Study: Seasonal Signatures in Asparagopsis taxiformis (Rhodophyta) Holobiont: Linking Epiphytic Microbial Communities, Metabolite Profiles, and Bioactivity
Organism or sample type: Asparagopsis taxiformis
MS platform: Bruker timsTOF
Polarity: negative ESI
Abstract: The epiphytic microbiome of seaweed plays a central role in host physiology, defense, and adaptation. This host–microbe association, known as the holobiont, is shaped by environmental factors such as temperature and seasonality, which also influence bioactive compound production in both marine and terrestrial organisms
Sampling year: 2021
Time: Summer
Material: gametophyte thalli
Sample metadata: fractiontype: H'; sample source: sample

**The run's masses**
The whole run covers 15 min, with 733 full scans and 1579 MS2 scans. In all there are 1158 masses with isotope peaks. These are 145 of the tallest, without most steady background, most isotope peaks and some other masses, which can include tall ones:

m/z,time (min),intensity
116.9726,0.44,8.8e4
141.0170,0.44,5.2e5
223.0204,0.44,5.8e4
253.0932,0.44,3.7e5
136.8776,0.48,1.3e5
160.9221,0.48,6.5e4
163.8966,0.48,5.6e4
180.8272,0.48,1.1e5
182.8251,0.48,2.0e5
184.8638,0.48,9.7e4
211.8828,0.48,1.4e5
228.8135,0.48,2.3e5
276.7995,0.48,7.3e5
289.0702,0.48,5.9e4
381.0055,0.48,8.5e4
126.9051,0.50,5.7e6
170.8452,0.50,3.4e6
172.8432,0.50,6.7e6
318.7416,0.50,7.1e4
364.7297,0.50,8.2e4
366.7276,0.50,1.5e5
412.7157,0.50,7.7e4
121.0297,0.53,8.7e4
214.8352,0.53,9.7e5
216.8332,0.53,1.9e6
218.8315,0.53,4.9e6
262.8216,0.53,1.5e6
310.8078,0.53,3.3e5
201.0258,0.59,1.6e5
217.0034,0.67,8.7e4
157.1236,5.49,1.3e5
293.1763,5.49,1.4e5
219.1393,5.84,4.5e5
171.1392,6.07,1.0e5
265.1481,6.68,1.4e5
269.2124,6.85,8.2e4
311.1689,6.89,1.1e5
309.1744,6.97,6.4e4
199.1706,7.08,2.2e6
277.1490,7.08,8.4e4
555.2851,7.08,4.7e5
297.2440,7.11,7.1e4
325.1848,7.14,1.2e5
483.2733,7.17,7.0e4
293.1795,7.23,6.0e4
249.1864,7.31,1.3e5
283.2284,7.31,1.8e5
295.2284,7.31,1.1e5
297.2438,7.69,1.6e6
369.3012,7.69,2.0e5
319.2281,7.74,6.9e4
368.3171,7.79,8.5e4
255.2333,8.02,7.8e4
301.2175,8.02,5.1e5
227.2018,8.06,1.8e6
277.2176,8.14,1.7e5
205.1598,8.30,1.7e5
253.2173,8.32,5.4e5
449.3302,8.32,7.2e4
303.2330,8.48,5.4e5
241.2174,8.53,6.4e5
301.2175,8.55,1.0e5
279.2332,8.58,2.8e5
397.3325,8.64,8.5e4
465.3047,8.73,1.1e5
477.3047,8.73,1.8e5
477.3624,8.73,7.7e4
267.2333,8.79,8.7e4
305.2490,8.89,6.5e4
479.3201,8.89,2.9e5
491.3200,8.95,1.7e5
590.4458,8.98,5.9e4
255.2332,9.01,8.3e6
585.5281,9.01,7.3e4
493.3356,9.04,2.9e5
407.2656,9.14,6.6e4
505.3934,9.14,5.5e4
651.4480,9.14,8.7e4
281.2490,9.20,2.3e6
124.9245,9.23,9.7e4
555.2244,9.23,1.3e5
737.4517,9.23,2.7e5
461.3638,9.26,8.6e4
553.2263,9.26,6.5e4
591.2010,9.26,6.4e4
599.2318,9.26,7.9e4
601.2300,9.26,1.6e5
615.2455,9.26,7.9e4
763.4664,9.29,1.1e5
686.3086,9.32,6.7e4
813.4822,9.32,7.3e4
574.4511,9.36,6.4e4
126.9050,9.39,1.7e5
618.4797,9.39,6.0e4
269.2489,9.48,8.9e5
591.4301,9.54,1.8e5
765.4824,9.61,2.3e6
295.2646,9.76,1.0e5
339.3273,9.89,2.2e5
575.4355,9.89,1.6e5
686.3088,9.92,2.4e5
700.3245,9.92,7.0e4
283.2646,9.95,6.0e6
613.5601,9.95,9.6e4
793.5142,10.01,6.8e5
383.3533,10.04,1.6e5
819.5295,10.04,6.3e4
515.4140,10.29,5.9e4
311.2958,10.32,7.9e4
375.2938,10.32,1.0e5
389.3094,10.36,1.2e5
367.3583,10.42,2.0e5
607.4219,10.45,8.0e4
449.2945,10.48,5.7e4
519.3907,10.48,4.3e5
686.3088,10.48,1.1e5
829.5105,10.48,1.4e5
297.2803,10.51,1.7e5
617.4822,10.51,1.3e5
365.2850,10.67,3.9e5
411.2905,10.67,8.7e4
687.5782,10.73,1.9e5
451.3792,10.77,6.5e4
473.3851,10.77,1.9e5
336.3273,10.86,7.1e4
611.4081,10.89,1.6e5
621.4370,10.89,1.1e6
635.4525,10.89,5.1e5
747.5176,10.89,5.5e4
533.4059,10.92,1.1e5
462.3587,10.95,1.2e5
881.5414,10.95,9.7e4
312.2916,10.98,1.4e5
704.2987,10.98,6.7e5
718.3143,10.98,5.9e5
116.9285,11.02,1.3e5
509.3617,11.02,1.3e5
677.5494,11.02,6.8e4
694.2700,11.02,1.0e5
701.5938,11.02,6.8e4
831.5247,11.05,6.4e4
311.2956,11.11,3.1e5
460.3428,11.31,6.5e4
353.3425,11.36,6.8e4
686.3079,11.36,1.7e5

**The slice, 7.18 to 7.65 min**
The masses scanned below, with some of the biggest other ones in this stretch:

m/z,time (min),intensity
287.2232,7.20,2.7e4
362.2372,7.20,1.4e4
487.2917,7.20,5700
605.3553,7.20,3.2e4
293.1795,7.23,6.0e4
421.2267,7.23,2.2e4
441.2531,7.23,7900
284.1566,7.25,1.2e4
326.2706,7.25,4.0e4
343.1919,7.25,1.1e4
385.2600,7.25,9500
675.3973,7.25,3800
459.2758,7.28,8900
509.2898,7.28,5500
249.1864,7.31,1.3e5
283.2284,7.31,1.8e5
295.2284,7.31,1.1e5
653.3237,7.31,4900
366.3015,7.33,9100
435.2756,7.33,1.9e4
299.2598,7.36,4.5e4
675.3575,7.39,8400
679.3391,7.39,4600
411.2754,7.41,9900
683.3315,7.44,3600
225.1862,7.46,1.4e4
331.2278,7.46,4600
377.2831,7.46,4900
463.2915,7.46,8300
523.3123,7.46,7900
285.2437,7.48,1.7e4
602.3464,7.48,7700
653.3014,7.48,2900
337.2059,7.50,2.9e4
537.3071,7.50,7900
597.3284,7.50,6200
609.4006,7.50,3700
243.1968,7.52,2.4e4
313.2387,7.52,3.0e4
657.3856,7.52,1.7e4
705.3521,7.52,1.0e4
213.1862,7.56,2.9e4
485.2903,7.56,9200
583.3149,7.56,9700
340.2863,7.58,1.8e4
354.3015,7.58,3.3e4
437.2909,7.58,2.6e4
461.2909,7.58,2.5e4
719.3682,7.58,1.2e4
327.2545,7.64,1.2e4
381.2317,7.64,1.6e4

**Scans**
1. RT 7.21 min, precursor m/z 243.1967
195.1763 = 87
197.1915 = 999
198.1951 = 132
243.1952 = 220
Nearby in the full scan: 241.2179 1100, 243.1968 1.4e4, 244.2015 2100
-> Composition C14H27O3-; not identified further. Confidence 1.00.
Peak formulas, by exact mass:
- 195.1763 C13H23O- (loss of CH4O2)
- 197.1915 C13H25O- (loss of CH2O2)
- 243.1952 C14H27O3- precursor

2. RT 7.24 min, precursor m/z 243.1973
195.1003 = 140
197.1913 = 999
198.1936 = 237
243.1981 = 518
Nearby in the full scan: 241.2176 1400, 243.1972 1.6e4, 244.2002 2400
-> Composition C14H27O3-; not identified further. Confidence 0.91.
Peak formulas, by exact mass:
- 197.1913 C13H25O- (loss of CH2O2)
- 243.1981 C14H27O3- precursor

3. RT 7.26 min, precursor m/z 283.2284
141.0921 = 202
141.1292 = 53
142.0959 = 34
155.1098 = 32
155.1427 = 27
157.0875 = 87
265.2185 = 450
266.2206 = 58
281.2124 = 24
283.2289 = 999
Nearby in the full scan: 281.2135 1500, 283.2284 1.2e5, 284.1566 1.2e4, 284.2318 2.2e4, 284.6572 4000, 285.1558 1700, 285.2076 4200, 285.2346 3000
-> Composition C17H31O3-; not identified further. Confidence 1.00.
Peak formulas, by exact mass:
- 141.0921 C8H13O2-
- 141.1292 C9H17O-
- 157.0875 C8H13O3-
- 265.2185 C17H29O2- (loss of H2O)
- 283.2289 C17H31O3- precursor

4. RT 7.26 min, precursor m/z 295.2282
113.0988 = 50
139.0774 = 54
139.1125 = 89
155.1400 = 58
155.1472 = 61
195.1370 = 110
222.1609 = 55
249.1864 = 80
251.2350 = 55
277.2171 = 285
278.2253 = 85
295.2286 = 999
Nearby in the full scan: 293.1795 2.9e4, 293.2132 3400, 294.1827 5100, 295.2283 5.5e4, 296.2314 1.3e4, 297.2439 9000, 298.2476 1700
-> Tentatively the lipid FA 18:2;O (C18H32O3, [M-H]-). Confidence 0.65.
Peak formulas, by exact mass:
- 139.0774 C8H11O2-
- 139.1125 C9H15O-
- 249.1864 C16H25O2- (loss of C2H6O)
- 277.2171 C18H29O2- (loss of H2O)
- 278.2253 C18H30O2-•
- 295.2286 C18H31O3- precursor

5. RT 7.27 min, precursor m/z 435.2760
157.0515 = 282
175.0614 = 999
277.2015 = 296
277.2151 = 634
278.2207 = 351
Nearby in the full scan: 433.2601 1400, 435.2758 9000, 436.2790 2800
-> Composition C25H39O6-; not identified further. Confidence 0.91. Class: Fatty Acyls.
Peak formulas, by exact mass:
- 157.0515 C7H9O4-
- 175.0614 C7H11O5-
- 277.2015 C14H29O5-

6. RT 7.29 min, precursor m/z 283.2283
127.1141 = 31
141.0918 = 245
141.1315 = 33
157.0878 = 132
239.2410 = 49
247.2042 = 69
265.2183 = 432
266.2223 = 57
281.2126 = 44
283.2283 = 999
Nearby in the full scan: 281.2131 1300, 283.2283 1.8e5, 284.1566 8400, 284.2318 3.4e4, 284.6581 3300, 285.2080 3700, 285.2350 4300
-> Composition C17H31O3-; not identified further. Confidence 1.00. Class: Fatty Acyls.
Peak formulas, by exact mass:
- 141.0918 C8H13O2-
- 157.0878 C8H13O3-
- 265.2183 C17H29O2- (loss of H2O)
- 283.2283 C17H31O3- precursor

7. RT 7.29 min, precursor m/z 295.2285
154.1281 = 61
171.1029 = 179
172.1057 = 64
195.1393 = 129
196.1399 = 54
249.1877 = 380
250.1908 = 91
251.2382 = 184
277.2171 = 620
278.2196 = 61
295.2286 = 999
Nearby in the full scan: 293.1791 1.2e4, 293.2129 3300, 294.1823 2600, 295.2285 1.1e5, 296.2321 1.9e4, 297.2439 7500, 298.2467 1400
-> Ion C18H31O3-, likely [M-H]- of C18H32O3; structure open. Confidence 0.96.
Peak formulas, by exact mass:
- 171.1029 C9H15O3-
- 195.1393 C12H19O2-
- 251.2382 C17H31O- (loss of CO2)
- 277.2171 C18H29O2- (loss of H2O)
- 295.2286 C18H31O3- precursor

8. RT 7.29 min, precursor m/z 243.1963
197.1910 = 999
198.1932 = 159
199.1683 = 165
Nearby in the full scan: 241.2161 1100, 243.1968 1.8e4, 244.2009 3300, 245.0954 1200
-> Composition C14H27O3-; not identified further. Confidence 1.00.
Peak formulas, by exact mass:
- 197.1910 C13H25O- (loss of CH2O2)

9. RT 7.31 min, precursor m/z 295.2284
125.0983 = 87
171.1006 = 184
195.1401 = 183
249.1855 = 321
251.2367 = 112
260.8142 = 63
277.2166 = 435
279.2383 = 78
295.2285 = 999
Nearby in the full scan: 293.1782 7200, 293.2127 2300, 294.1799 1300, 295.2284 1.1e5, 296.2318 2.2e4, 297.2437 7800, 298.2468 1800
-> Probably FA 18:2;O, C18H32O3, as [M-H]-. Confidence 0.74.
Peak formulas, by exact mass:
- 195.1401 C12H19O2-
- 249.1855 C16H25O2- (loss of C2H6O)
- 277.2166 C18H29O2- (loss of H2O)
- 295.2285 C18H31O3- precursor

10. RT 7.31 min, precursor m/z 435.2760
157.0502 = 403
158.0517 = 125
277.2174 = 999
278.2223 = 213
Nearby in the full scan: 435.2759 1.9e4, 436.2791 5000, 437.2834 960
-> Best ion formula, uncertain: C25H39O6-. Confidence 0.71.
Peak formulas, by exact mass:
- 157.0502 C7H9O4-
- 277.2174 C18H29O2-

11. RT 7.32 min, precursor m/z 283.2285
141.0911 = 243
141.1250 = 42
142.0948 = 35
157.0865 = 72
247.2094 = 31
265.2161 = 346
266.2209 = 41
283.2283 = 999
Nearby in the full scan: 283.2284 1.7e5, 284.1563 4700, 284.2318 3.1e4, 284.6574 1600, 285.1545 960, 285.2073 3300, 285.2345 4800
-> Composition C17H31O3-; not identified further. This scan alone may not settle the call.

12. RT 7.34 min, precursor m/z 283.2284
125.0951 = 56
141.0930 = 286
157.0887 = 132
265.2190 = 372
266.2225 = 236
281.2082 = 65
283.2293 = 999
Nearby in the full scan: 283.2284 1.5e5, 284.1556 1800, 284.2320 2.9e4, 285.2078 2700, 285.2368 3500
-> Composition C17H31O3-; not identified further. This scan alone may not settle the call.

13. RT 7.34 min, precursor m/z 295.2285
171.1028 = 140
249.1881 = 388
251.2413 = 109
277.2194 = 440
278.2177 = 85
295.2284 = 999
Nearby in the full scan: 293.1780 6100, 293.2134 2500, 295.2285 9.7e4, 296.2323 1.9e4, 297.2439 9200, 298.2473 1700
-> Composition C18H31O3-; not identified further. This scan alone may not settle the call.

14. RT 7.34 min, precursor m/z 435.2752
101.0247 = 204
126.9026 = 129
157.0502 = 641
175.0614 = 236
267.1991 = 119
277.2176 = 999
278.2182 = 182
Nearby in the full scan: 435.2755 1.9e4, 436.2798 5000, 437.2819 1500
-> Best ion formula, uncertain: C25H39O6-. Confidence 0.71.
Peak formulas, by exact mass:
- 101.0247 C4H5O3-
- 157.0502 C7H9O4-
- 175.0614 C7H11O5-
- 277.2176 C18H29O2-

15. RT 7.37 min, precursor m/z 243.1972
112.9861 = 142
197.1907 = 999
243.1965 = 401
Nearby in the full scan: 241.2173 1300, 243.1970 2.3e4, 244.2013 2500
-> Composition C14H27O3-; not identified further. This scan alone may not settle the call. Confidence 0.98.
Peak formulas, by exact mass:
- 197.1907 C13H25O- (loss of CH2O2)
- 243.1965 C14H27O3- precursor

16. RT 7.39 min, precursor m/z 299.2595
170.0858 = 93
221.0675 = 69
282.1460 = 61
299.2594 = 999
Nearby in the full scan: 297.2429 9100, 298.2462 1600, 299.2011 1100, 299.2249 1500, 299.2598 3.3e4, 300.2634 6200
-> Composition C18H35O3-; not identified further.

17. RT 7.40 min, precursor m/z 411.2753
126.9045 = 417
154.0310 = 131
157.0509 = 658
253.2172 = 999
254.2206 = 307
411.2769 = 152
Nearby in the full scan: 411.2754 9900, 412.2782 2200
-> Composition C23H39O6-; not identified further. Confidence 0.90.
Peak formulas, by exact mass:
- 157.0509 C7H9O4-
- 253.2172 C16H29O2-
- 411.2769 C23H39O6- precursor

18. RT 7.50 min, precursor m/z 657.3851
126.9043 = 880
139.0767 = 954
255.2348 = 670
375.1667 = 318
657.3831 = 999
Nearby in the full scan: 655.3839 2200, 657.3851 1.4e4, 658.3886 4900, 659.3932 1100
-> Best ion formula, uncertain: C34H57O12-.

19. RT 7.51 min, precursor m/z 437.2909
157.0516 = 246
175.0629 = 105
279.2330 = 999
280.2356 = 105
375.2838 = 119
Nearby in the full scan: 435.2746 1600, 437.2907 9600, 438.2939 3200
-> Composition C25H41O6-; not identified further. This scan alone may not settle the call. Confidence 0.96.
Peak formulas, by exact mass:
- 157.0516 C7H9O4-
- 279.2330 C18H31O2-

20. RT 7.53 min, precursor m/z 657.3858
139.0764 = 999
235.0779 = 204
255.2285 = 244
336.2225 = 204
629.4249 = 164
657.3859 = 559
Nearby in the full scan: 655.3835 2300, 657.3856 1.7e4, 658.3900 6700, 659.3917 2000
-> Best ion formula, uncertain: C34H57O12-. Confidence 0.64.
Peak formulas, by exact mass:
- 139.0764 C8H11O2-
- 657.3859 C34H57O12- precursor

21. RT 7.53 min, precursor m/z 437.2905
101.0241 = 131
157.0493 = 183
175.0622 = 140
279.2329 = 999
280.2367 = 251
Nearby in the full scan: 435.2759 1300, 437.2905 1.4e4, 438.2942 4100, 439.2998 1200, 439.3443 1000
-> Ion C25H41O6-, likely [M-H]- of C25H42O6; structure open. Confidence 0.72.
Peak formulas, by exact mass:
- 101.0241 C4H5O3-
- 175.0622 C7H11O5-
- 279.2329 C18H31O2-
Chance of each structure for C25H42O6 [M-H]-:
- C=C(COCC(O)COC(=O)CCCCCCCC=CCC=CCCCCC)C(=O)O (in silico): 0.04
- CCCCCC=CCC=CCCCCCCCC(=O)OC(CCC(=O)O)CCC(=O)O (in silico): 0.03
- other: 0.93

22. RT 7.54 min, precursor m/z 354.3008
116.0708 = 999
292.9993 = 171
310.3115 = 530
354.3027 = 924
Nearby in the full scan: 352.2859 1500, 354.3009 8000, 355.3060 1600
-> Tentatively N-Palmitoyl valine, CCCCCCCCCCCCCCCC(=O)NC(C(=O)O)C(C)C or a related isomer (C21H41NO3, [M-H]-). This scan alone may not settle the call. Confidence 0.59.
Peak formulas, by exact mass:
- 116.0708 C5H10NO2-
- 310.3115 C20H40NO- (loss of CO2)
- 354.3027 C21H40NO3- precursor

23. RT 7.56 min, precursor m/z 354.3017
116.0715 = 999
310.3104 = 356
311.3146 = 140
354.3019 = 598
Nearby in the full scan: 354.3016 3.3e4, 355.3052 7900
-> Tentatively N-Palmitoyl valine, CCCCCCCCCCCCCCCC(=O)NC(C(=O)O)C(C)C or a related isomer (C21H41NO3, [M-H]-). Confidence 0.63.
Peak formulas, by exact mass:
- 116.0715 C5H10NO2-
- 310.3104 C20H40NO- (loss of CO2)
- 354.3019 C21H40NO3- precursor

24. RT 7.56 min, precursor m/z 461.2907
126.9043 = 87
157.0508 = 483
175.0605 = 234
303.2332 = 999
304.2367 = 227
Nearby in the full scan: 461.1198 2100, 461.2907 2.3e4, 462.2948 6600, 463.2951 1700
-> Best ion formula, uncertain: C27H41O6-. Confidence 0.63.
Peak formulas, by exact mass:
- 157.0508 C7H9O4-
- 175.0605 C7H11O5-
- 303.2332 C20H31O2-

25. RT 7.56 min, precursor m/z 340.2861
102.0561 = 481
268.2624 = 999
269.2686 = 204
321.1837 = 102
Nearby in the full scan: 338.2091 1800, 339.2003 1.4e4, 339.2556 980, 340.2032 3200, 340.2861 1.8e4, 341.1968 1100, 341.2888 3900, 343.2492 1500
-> Composition C20H38NO3-; not identified further. This scan alone may not settle the call.

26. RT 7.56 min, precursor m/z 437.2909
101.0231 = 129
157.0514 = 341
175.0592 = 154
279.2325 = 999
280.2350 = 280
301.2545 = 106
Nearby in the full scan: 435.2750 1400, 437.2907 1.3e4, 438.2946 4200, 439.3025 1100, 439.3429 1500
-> Best ion formula, uncertain: C25H41O6-. Confidence 0.72.
Peak formulas, by exact mass:
- 157.0514 C7H9O4-
- 279.2325 C18H31O2-
- 301.2545 C21H33O-

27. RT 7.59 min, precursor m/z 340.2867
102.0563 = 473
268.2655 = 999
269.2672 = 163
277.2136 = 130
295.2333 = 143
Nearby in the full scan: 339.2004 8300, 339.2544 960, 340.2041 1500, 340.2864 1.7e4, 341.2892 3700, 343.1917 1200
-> Ion C20H38NO3-, likely [M-H]- of C20H39NO3; structure open. Confidence 0.94.
Peak formulas, by exact mass:
- 102.0563 C4H8NO2-
- 268.2655 C17H34NO- (loss of C3H4O2)
Chance of each structure for C20H39NO3 [M-H]-:
- 3-[hexadecanoyl(methyl)amino]propanoic acid, CCCCCCCCCCCCCCCC(=O)N(C)CCC(=O)O: 0.15
- other: 0.85

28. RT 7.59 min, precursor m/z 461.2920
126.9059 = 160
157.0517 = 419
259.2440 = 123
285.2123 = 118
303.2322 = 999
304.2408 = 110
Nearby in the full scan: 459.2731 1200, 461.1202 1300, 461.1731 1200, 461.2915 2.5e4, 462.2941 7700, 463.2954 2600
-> Best ion formula, uncertain: C27H41O6-. Confidence 0.63.
Peak formulas, by exact mass:
- 259.2440 C19H31-
- 303.2322 C20H31O2-
- 304.2408 C20H32O2-•

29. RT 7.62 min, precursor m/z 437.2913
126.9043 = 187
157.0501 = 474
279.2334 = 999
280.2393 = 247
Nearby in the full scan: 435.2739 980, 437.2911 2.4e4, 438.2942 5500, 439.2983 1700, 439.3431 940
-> Best ion formula, uncertain: C25H41O6-. Confidence 0.56.
Peak formulas, by exact mass:
- 157.0501 C7H9O4-
- 279.2334 C18H31O2-

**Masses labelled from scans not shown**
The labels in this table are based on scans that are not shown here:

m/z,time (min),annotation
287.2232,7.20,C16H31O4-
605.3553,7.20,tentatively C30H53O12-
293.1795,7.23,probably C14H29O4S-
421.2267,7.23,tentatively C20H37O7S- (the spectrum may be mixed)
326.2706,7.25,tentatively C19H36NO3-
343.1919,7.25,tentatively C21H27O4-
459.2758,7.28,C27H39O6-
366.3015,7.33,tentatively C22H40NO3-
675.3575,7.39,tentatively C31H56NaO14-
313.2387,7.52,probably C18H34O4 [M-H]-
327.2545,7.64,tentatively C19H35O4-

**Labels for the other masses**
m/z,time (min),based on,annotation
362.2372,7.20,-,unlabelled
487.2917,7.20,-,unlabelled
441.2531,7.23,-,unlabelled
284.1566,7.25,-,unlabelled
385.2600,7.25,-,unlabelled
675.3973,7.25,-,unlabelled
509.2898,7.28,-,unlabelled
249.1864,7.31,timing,probably an in-source fragment of the molecule that gives 295.2284 (likely FA 18:2;O)
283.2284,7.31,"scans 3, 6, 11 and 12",C17H31O3-
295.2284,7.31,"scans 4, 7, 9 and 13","likely FA 18:2;O, C18H32O3 [M-H]-"
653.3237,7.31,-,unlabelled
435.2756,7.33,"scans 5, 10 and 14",C25H39O6-
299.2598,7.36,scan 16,probably C18H35O3-
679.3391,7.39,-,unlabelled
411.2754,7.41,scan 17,C23H39O6-
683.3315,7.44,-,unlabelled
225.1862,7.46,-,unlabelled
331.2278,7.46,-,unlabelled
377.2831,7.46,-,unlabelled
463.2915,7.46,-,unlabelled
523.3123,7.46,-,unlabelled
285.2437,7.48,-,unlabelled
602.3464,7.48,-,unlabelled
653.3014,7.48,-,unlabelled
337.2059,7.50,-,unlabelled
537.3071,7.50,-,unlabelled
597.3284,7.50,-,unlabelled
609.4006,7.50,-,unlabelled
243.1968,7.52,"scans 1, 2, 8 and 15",C14H27O3-
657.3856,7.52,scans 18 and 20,tentatively C34H57O12-
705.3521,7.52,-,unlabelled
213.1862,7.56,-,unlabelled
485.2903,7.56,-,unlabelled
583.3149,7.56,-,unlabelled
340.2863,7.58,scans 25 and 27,probably C20H39NO3 [M-H]-
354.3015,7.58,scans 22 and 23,"tentatively N-Palmitoyl valine or an isomer, C21H41NO3 [M-H]-"
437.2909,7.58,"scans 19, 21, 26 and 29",probably C25H42O6 [M-H]-
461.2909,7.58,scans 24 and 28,tentatively C27H41O6-
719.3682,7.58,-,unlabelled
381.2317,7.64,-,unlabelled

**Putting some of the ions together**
- At 7.31 min, 2 masses probably come from one molecule, likely FA 18:2;O (C18H32O3): 295.2284 [M-H]- and 249.1864 fragment.